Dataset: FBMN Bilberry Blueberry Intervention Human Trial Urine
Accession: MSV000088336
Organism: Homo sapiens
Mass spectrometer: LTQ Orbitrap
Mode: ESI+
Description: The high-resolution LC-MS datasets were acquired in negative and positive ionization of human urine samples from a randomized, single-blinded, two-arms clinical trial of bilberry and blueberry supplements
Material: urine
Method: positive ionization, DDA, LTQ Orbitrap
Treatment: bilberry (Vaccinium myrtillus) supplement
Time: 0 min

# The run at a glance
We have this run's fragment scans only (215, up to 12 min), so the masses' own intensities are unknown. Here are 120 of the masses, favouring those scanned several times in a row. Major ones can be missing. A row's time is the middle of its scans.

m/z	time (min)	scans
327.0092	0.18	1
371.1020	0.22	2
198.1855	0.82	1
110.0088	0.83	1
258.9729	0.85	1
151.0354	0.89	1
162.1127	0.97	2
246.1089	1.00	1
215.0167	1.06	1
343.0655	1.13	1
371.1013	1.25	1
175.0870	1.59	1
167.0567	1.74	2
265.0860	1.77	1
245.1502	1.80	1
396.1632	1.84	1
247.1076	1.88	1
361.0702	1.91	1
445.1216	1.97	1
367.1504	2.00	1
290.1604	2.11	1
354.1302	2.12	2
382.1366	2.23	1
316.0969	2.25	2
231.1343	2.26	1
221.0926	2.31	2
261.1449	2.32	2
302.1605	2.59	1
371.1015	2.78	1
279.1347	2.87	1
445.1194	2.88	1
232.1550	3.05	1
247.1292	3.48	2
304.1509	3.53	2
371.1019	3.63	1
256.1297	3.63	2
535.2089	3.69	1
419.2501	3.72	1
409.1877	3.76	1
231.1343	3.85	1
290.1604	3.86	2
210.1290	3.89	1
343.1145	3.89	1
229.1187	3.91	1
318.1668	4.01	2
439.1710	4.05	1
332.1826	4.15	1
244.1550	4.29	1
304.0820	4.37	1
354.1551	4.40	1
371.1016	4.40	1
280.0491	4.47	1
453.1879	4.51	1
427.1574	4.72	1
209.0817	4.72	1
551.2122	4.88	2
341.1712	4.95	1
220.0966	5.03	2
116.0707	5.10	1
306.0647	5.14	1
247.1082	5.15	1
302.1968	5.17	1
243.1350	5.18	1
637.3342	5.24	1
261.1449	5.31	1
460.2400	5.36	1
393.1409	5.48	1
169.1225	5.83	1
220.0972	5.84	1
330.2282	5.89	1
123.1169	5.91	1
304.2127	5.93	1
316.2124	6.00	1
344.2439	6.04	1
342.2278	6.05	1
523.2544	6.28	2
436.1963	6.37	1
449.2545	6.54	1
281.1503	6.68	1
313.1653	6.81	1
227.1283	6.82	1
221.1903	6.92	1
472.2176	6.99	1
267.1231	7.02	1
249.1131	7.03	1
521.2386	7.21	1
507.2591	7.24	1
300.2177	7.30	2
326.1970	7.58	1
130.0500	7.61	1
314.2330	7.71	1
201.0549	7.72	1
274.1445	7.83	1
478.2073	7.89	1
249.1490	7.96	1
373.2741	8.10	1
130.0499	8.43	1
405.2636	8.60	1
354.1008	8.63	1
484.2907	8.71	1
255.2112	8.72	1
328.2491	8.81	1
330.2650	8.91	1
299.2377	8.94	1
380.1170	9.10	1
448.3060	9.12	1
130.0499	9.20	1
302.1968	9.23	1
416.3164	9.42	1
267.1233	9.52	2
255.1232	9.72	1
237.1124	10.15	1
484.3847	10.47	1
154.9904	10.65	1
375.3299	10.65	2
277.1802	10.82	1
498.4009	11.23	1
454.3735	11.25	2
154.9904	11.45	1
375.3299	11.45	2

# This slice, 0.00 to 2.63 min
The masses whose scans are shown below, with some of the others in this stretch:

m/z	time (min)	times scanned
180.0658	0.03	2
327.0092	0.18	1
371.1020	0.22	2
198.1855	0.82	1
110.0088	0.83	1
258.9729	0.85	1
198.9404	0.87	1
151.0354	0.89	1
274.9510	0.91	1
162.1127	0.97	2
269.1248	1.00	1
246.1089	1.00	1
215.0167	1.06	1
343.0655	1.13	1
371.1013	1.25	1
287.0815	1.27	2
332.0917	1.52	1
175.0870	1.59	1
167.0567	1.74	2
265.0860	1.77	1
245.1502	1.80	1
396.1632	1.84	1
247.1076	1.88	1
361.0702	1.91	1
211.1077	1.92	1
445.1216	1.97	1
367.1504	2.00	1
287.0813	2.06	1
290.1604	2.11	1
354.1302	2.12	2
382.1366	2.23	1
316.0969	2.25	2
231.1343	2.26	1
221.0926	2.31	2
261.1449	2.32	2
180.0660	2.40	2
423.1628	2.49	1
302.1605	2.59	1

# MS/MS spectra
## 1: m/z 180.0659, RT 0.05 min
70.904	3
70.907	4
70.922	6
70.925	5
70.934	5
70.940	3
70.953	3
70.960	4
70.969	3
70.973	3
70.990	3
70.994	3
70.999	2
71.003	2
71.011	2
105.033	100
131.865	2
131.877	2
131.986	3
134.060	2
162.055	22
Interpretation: [M+H]+ of C9H9NO3; best candidate, uncertain: Hippuric acid, O=C(O)CNC(=O)c1ccccc1. Confidence 0.62. Class: Benzene and substituted derivatives.
Structure candidates for C9H9NO3 [M+H]+, most likely first:
Hippuric acid, O=C(O)CNC(=O)c1ccccc1, p=0.62
other, p=0.38
Peak assignments:
162.055 = C9H8NO2+ loss of H2O
105.033 = C7H5O+ loss of C2H5NO2

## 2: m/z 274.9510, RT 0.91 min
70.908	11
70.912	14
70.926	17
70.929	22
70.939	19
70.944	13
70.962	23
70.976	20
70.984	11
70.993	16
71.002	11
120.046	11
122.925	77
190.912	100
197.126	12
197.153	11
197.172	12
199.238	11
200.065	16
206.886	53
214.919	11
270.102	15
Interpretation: Reads as inorganic or metal-containing ion. This scan alone may not settle the call. Confidence 0.61.

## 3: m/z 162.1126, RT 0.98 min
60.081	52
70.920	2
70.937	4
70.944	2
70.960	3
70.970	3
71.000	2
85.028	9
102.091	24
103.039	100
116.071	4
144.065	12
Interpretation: The ion is C7H16NO3+. Confidence 1.00.
Peak assignments:
103.039 = C4H7O3+ loss of C3H9N
102.091 = C5H12NO+ loss of C2H4O2
85.028 = C4H5O2+
60.081 = C3H10N+

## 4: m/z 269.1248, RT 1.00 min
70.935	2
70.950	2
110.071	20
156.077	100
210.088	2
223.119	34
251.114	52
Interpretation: Level 2: N-Acetyl-L-carnosine | C11H16N4O4 | [M+H]+ | CC(=O)NCCC(=O)NC(Cc1cnc[nH]1)C(=O)O.
Peak assignments:
251.114 = C11H15N4O3+ loss of H2O
223.119 = C10H15N4O2+ loss of CH2O2
156.077 = C6H10N3O2+ (*NC(Cc1cnc[nH]1)C(=O)O)
110.071 = C5H8N3+ histidine immonium

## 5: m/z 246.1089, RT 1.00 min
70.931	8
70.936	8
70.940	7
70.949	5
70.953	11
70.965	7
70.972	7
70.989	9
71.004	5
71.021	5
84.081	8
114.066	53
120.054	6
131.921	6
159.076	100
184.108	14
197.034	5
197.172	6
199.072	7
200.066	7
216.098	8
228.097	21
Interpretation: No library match. Candidate ion formulas, none certain: C9H16N3O5+, score 0.53. The first would be C9H15N3O5 as [M+H]+. Assuming C9H16N3O5+: peaks explained: 228.097 C9H14N3O4+, 216.098 C8H14N3O4+, 199.072 C8H11N2O4+, 184.108 C8H14N3O2+, 159.076 C6H11N2O3+, 114.066 C4H8N3O+, 84.081 C5H10N+. Mass differences fit C5H8O4 to 114.066.

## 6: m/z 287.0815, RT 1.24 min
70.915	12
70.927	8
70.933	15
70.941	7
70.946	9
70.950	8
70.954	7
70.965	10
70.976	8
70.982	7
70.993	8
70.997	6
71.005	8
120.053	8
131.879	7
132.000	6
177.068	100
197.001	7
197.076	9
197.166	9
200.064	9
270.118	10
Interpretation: Tentative composition C9H21O6P2+. This scan alone may not settle the call. Confidence 0.67.
Structure candidates for C9H20O6P2 [M+H]+, most likely first:
CCC1(COP(C)(=O)OC)COP(C)(=O)OC1, p=0.29
other, p=0.71
Peak assignments:
177.068 = C7H14O3P+

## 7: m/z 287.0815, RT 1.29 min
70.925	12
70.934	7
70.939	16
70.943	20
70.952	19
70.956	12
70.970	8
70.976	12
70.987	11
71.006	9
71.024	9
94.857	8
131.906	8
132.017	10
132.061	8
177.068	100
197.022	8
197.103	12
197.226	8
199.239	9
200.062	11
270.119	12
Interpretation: Tentative composition C9H21O6P2+. This scan alone may not settle the call. Much of the strong signal is not assigned to this ion.

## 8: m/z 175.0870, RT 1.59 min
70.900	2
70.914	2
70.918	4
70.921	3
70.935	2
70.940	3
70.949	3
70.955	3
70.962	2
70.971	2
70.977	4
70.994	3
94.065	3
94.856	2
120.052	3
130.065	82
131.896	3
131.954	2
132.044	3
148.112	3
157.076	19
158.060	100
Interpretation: C10H11N2O+; most likely C10H10N2O as [M+H]+. No structure assigned. Confidence 0.83.
Structure candidates for C10H10N2O [M+H]+, most likely first:
indole-3-acetamide, NC(=O)Cc1c[nH]c2ccccc12, p=0.22
2,8-diaminonaphthalen-1-ol, Nc1ccc2cccc(N)c2c1O, p=0.04
3-amino-1,3-dihydro-1-benzazepin-2-one, NC1C=Cc2ccccc2NC1=O, p=0.04
other, p=0.70
Peak assignments:
158.060 = C10H8NO+ loss of NH3
157.076 = C10H9N2+ loss of H2O
130.065 = C9H8N+ loss of CH3NO

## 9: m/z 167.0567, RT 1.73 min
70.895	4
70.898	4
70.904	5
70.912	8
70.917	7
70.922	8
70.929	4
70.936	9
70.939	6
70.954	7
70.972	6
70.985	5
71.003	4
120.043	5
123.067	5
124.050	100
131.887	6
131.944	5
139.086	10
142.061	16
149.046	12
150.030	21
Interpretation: C6H7N4O2+; most likely C6H6N4O2 as [M+H]+. No structure assigned. Confidence 0.95.
Structure candidates for C6H6N4O2 [M+H]+, most likely first:
3-Methylxanthine, Cn1c(=O)[nH]c(=O)c2[nH]cnc21, p=0.07
9-Methylxanthine, Cn1cnc2c(=O)[nH]c(=O)[nH]c21, p=0.03
other, p=0.90
Peak assignments:
150.030 = C6H4N3O2+ loss of NH3
149.046 = C6H5N4O+ loss of H2O
124.050 = C5H6N3O+ loss of HNCO
123.067 = C5H7N4+ loss of CO2

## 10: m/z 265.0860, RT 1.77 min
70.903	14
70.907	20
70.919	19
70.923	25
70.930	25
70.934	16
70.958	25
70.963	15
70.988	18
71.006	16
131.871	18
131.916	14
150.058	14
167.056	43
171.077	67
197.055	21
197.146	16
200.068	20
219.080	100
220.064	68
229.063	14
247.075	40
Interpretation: Tentative composition C17H13O3+. This scan alone may not settle the call. Much of the strong signal is not assigned to this ion.

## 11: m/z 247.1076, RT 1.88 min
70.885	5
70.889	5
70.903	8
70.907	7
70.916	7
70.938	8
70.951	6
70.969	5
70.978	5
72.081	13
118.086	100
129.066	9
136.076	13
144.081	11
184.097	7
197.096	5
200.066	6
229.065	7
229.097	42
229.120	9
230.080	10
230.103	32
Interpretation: C13H15N2O3+; most likely C13H14N2O3 as [M+H]+. No structure assigned.

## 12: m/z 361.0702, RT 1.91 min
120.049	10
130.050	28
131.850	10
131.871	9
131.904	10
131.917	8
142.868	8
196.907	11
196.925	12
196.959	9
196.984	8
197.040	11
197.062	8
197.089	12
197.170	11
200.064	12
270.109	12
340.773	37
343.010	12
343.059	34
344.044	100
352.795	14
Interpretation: Tentative composition C14H21N2O3S3+. Confidence 0.58.
Peak assignments:
344.044 = C14H18NO3S3+ loss of NH3
343.059 = C14H19N2O2S3+ loss of H2O
197.062 = C10H13O2S+
197.040 = C5H13N2O2S2+
196.984 = C7H5N2OS2+
130.050 = C5H8NO3+

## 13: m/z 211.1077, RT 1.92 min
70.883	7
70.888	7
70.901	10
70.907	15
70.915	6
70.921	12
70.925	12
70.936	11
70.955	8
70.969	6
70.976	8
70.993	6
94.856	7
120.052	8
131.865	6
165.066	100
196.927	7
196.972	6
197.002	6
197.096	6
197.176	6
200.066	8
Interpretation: C10H15N2O3+; most likely C10H14N2O3 as [M+H]+. No structure assigned. Confidence 0.77.
Peak assignments:
165.066 = C8H9N2O2+ loss of C2H6O

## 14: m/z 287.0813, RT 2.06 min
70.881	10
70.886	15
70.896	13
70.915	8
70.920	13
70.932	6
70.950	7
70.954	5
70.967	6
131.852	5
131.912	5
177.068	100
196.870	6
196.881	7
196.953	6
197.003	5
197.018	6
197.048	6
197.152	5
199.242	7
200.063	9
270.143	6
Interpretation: C9H21O6P2+; most likely C9H20O6P2 as [M+H]+. No structure assigned. This scan alone may not settle the call. Confidence 0.70.
Structure candidates for C9H20O6P2 [M+H]+, most likely first:
CCC1(COP(C)(=O)OC)COP(C)(=O)OC1, p=0.24
other, p=0.76
Peak assignments:
197.048 = C6H15O3P2+ loss of C3H6O3
177.068 = C7H14O3P+

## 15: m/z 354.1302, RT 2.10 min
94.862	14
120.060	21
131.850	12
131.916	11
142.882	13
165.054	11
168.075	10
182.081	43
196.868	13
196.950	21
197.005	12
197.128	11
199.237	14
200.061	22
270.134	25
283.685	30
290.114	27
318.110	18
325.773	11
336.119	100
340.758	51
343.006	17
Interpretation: Tentative composition C15H20N3O7+. This scan alone may not settle the call.

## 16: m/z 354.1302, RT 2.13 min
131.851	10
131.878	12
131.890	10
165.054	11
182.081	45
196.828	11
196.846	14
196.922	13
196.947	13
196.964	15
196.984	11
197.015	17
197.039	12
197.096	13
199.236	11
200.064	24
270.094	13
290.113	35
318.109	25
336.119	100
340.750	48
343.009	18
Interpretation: Tentative composition C15H20N3O7+. This scan alone may not settle the call. Confidence 0.79.
Peak assignments:
336.119 = C15H18N3O6+ loss of H2O
318.109 = C15H16N3O5+ loss of 2 H2O
290.113 = C14H16N3O4+ loss of CH2O2 + H2O
197.096 = C14H13O+
197.039 = C4H9N2O7+
182.081 = C9H12NO3+
165.054 = C9H9O3+

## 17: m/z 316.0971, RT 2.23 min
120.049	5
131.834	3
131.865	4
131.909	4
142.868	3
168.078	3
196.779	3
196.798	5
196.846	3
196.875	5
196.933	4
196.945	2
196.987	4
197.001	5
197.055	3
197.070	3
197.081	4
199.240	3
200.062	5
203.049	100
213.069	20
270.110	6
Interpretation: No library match. Candidate ion formulas, none certain: C20H14NO3+, score 0.32.

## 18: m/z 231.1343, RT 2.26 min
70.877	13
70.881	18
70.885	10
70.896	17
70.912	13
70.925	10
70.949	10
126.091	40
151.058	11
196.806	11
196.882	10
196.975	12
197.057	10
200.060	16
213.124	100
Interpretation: The ion is C10H19N2O4+. This scan alone may not settle the call. Much of the strong signal is not assigned to this ion.

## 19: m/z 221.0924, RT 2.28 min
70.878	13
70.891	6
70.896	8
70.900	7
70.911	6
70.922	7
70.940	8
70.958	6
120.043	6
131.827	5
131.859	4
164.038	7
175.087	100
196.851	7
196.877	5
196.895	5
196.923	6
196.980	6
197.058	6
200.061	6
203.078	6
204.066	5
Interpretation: C11H13N2O3+; most likely C11H12N2O3 as [M+H]+. No structure assigned. This scan alone may not settle the call. Confidence 0.84.
Peak assignments:
204.066 = C11H10NO3+ loss of NH3
175.087 = C10H11N2O+ loss of CH2O2

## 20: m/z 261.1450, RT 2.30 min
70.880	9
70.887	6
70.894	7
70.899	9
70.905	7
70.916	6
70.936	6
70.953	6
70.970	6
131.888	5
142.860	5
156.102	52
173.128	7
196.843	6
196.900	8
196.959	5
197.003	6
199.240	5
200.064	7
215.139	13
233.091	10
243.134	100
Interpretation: C11H21N2O5+; most likely C11H20N2O5 as [M+H]+. No structure assigned. This scan alone may not settle the call. Confidence 0.73.
Peak assignments:
243.134 = C11H19N2O4+ loss of H2O
215.139 = C10H19N2O3+ loss of CH2O2
173.128 = C8H17N2O2+ loss of C3H4O3
156.102 = C8H14NO2+

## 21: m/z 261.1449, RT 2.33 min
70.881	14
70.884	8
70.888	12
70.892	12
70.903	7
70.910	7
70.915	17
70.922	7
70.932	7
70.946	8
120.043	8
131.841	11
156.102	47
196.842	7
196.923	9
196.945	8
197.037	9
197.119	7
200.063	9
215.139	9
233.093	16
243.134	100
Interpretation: C11H21N2O5+; most likely C11H20N2O5 as [M+H]+. No structure assigned. This scan alone may not settle the call. Confidence 0.74.
Peak assignments:
243.134 = C11H19N2O4+ loss of H2O
215.139 = C10H19N2O3+ loss of CH2O2
156.102 = C8H14NO2+
120.043 = C7H6NO+

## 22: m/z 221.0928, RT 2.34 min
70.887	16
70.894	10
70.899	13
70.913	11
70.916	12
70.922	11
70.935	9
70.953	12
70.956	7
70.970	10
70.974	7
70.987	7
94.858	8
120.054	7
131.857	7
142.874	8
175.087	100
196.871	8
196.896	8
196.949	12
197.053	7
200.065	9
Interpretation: C11H13N2O3+; most likely C11H12N2O3 as [M+H]+. No structure assigned. This scan alone may not settle the call. Confidence 0.82.
Peak assignments:
175.087 = C10H11N2O+ loss of CH2O2

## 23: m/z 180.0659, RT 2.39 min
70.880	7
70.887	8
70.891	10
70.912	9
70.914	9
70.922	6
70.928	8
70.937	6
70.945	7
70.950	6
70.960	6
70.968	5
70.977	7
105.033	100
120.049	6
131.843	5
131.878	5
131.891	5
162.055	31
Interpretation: [M+H]+ of C9H9NO3; best candidate, uncertain: Hippuric acid, O=C(O)CNC(=O)c1ccccc1. Confidence 0.60.
Structure candidates for C9H9NO3 [M+H]+, most likely first:
Hippuric acid, O=C(O)CNC(=O)c1ccccc1, p=0.60
other, p=0.40
Peak assignments:
162.055 = C9H8NO2+ loss of H2O
105.033 = C7H5O+ loss of C2H5NO2

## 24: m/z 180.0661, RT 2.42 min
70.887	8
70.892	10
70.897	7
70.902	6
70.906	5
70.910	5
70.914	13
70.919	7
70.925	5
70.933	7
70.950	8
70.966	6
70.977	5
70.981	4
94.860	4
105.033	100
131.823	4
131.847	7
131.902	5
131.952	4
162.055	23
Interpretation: [M+H]+ of C9H9NO3; a weak lead is Hippuric acid, O=C(O)CNC(=O)c1ccccc1 or something close to it. Confidence 0.69.
Structure candidates for C9H9NO3 [M+H]+, most likely first:
Hippuric acid, O=C(O)CNC(=O)c1ccccc1, p=0.36
other, p=0.64
Peak assignments:
162.055 = C9H8NO2+ loss of H2O
105.033 = C7H5O+ loss of C2H5NO2

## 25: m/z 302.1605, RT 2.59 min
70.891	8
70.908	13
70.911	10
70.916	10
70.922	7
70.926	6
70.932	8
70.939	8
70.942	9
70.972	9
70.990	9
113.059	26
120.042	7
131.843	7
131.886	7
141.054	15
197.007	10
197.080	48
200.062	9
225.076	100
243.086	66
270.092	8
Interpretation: Tentative composition C14H24NO6+. This scan alone may not settle the call. Confidence 0.52.
Peak assignments:
243.086 = C11H15O6+ loss of C3H9N
225.076 = C11H13O5+
197.080 = C10H13O4+
141.054 = C7H9O3+
113.059 = C6H9O2+

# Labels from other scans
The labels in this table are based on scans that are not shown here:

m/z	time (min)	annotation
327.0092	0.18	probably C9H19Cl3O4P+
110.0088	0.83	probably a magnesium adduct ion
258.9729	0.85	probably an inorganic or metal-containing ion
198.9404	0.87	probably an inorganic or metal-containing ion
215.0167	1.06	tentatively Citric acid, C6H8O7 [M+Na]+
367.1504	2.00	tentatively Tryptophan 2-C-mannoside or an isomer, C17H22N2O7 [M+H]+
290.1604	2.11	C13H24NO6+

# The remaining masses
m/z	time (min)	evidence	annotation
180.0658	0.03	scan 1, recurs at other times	tentatively Hippuric acid, C9H9NO3 [M+H]+ (perhaps background, or a peak's tail)
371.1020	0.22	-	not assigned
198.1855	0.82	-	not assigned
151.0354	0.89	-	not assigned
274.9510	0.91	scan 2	probably an inorganic or metal-containing ion
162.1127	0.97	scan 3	C7H16NO3+
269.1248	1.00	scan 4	putatively N-Acetyl-L-carnosine, C11H16N4O4 [M+H]+
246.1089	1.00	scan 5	not assigned
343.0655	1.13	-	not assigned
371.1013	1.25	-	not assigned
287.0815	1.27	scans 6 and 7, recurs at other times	tentatively C9H21O6P2+ (perhaps background, or a peak's tail)
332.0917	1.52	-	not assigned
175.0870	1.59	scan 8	probably C10H10N2O [M+H]+
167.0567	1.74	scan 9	probably C6H6N4O2 [M+H]+
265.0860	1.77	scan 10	tentatively C17H13O3+ (the spectrum may be mixed)
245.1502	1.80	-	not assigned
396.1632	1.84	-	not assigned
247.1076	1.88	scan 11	probably C13H14N2O3 [M+H]+
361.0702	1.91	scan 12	tentatively C14H21N2O3S3+
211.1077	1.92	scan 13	probably C10H14N2O3 [M+H]+
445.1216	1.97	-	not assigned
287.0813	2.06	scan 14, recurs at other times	probably C9H20O6P2 [M+H]+ (perhaps background, or a peak's tail)
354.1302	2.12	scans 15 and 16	tentatively C15H20N3O7+
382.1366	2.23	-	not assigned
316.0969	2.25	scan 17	not assigned
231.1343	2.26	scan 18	probably C10H19N2O4+ (the spectrum may be mixed)
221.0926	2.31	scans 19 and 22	probably C11H12N2O3 [M+H]+
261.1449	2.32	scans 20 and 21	probably C11H20N2O5 [M+H]+
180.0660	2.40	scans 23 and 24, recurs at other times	tentatively Hippuric acid, C9H9NO3 [M+H]+ (perhaps background, or a peak's tail)
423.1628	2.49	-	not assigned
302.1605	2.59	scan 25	tentatively C14H24NO6+